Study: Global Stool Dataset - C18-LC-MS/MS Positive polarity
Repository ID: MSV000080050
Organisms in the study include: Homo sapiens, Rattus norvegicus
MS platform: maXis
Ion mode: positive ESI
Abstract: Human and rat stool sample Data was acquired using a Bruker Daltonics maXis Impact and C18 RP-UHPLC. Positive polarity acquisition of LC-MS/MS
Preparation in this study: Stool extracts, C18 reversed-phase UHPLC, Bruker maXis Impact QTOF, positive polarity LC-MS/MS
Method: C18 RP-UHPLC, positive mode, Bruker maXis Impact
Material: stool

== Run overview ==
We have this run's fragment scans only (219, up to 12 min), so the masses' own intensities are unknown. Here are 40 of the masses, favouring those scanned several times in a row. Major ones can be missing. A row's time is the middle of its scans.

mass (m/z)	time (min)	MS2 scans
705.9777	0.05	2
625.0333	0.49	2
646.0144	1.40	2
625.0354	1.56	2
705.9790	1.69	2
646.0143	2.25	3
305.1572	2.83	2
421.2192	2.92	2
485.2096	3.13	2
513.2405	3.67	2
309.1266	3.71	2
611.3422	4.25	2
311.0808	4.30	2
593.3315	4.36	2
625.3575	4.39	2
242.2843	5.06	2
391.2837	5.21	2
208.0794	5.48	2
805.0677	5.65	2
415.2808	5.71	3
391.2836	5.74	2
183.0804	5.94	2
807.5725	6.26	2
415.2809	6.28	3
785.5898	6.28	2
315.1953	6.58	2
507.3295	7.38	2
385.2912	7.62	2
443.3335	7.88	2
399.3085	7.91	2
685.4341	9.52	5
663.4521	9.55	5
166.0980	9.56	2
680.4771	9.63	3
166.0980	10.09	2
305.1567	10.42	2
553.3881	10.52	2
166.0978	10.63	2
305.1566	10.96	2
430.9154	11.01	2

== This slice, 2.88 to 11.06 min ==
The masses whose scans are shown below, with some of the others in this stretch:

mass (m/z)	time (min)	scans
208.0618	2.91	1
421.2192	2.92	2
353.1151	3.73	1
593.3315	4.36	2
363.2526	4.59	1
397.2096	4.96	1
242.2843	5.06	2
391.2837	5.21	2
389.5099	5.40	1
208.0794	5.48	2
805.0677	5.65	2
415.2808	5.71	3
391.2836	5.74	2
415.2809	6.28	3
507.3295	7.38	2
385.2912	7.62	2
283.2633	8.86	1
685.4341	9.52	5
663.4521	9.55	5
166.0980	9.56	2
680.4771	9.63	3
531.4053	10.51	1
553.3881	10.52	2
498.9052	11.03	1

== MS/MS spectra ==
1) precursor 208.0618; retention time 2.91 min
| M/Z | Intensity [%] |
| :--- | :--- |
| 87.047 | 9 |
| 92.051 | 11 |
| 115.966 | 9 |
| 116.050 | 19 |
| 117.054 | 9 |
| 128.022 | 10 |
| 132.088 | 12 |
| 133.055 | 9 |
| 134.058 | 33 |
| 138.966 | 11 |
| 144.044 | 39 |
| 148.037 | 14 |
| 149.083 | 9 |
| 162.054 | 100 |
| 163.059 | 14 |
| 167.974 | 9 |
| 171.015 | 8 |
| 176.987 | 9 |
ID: Composition C10H10NO4+; not identified further. This scan alone may not settle the call. Estimated probability 0.94.
Peak formulas, by exact mass:
- 92.051 C6H6N+
- 116.050 C8H6N+ (C2H4O4 lost)
- 144.044 C9H6NO+ (CH2O2 + H2O lost)
- 162.054 C9H8NO2+ (CH2O2 lost)

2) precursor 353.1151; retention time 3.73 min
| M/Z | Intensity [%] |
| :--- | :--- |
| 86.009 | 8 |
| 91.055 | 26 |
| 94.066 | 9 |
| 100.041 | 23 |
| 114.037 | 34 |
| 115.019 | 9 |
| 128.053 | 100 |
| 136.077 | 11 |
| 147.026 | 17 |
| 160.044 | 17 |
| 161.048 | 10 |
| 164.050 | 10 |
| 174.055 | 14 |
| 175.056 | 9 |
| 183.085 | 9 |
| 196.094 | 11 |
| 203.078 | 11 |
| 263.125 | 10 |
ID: [M+H]+ of C16H20N2O5S; best candidate, uncertain: Benzylpenicilloic acid, CC1(C)SC(C(NC(=O)Cc2ccccc2)C(=O)O)NC1C(=O)O. This scan alone may not settle the call. Estimated probability 0.55.
Peak formulas, by exact mass:
- 91.055 C7H7+
- 94.066 C6H8N+
- 114.037 C5H8NS+
- 128.053 C6H10NS+
- 147.026 C9H7S+
- 160.044 C6H10NO2S+
- 174.055 C10H8NO2+
- 175.056 C11H11S+
- 183.085 C10H15OS+
Structure candidates for C16H20N2O5S [M+H]+, most likely first:
- 0.55 Benzylpenicilloic acid, CC1(C)SC(C(NC(=O)Cc2ccccc2)C(=O)O)NC1C(=O)O
- 0.06 CC1(C)C(C(=O)O)N2C(=O)C(NC(=O)Cc3ccccc3)C2[SH]1O
- 0.39 other

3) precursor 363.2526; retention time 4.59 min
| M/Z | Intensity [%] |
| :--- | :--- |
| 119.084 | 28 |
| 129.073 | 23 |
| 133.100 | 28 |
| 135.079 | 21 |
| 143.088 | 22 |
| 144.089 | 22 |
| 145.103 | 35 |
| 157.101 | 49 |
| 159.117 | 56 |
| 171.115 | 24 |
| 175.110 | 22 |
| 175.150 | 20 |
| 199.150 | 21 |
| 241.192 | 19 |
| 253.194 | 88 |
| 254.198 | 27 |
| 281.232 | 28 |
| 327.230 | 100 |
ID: Likely formula C22H34O4 ([M+H]+, ion C22H35O4+). Much of the strong signal is not assigned to this ion.

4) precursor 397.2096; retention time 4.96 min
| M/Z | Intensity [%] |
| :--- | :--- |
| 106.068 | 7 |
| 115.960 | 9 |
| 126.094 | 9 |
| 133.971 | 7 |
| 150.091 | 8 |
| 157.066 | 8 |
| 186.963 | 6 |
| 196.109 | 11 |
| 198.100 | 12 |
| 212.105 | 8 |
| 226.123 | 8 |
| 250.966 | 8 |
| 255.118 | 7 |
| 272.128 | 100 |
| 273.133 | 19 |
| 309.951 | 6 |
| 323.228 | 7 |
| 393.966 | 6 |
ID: Tentative composition C23H29N2O4+. This scan alone may not settle the call. Estimated probability 0.75.
Peak formulas, by exact mass:
- 150.091 C9H12NO+
- 226.123 C15H16NO+
- 255.118 C20H15+
- 272.128 C16H18NO3+

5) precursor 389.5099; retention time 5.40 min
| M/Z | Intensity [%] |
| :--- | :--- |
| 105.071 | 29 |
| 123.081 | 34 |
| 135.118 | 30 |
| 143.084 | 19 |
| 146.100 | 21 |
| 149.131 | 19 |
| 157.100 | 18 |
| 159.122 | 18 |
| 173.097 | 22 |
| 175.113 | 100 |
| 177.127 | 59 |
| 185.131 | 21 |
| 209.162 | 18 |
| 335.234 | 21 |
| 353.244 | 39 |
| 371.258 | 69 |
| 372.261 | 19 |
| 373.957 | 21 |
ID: Fragments with one fitting formula: 135.118 C10H15+, 123.081 C8H11O+.

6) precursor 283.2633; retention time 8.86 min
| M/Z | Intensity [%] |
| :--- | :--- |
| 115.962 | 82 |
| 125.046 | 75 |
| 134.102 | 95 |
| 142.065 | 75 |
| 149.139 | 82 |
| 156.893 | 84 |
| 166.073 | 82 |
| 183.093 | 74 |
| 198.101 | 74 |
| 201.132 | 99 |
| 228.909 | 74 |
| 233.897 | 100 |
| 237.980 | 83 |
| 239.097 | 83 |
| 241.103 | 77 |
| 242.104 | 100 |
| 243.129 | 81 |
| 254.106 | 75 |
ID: Tentative composition C18H35O2+. Much of the strong signal is not assigned to this ion.

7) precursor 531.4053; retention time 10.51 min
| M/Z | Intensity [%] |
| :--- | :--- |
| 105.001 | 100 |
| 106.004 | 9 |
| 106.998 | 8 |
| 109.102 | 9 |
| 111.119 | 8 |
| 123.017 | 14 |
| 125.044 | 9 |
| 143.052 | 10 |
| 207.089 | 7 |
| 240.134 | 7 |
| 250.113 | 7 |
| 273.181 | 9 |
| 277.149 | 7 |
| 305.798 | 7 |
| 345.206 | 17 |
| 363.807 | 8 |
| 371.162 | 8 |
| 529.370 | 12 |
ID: Likely formula C30H58O5S ([M+H]+, ion C30H59O5S+). Estimated probability 0.71.
Peak formulas, by exact mass:
- 105.001 C3H5O2S+
- 106.998 C2H3O5+
- 109.102 C8H13+
- 125.044 C3H9O5+
- 143.052 C7H11OS+
- 277.149 C13H25O4S+
Structure candidates for C30H58O5S [M+H]+, most likely first:
- 0.45 Didodecyl 3,3'-sulphinylbispropionate, CCCCCCCCCCCCOC(=O)CC[S+]([O-])CCC(=O)OCCCCCCCCCCCC
- 0.04 CCCCCCCCCCCCOC(=O)CCSCC(O)C(=O)OCCCCCCCCCCCC
- 0.51 other

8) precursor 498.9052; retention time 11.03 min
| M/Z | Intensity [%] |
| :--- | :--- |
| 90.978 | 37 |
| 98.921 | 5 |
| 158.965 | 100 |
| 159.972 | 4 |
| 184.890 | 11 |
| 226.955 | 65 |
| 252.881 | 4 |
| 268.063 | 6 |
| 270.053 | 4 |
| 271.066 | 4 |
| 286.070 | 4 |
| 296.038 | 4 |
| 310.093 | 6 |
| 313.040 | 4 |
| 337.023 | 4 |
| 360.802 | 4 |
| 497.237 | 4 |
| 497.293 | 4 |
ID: Reads as salt cluster ion. Estimated probability 0.80.

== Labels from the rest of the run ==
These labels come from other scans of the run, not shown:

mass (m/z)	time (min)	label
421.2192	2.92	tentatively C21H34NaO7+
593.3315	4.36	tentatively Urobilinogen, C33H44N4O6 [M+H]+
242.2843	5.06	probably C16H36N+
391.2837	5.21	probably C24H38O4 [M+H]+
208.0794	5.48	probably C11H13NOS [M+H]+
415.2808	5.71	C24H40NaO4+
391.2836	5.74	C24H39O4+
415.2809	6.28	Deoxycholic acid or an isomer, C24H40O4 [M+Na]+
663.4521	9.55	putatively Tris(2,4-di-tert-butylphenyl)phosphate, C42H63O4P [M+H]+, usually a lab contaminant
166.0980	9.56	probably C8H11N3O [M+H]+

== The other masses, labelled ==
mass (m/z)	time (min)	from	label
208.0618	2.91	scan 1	probably C10H10NO4+
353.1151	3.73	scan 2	tentatively Benzylpenicilloic acid, C16H20N2O5S [M+H]+
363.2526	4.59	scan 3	probably C22H34O4 [M+H]+ (the spectrum may be mixed)
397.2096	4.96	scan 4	tentatively C23H29N2O4+
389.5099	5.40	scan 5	unlabelled
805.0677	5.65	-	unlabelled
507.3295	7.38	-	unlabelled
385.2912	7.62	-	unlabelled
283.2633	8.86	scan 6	tentatively C18H35O2+ (the spectrum may be mixed)
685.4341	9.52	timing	probably [M+Na]+ of the molecule that gives 663.4521 (putatively Tris(2,4-di-tert-butylphenyl)phosphate), usually a lab contaminant
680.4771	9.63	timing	probably [M+NH4]+ of the molecule that gives 663.4521 (putatively Tris(2,4-di-tert-butylphenyl)phosphate), usually a lab contaminant
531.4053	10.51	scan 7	probably C30H58O5S [M+H]+
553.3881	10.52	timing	probably [M+Na]+ of the molecule that gives 531.4053 (C30H58O5S)
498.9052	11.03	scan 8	probably a salt cluster ion

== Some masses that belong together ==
- At 9.55 min, 3 masses probably come from one molecule, putatively Tris(2,4-di-tert-butylphenyl)phosphate (C42H63O4P), usually a lab contaminant: 663.4521 [M+H]+, 685.4341 [M+Na]+ and 680.4771 [M+NH4]+.
- At 10.51 min, 2 masses probably come from one molecule, C30H58O5S: 531.4053 [M+H]+ and 553.3881 [M+Na]+.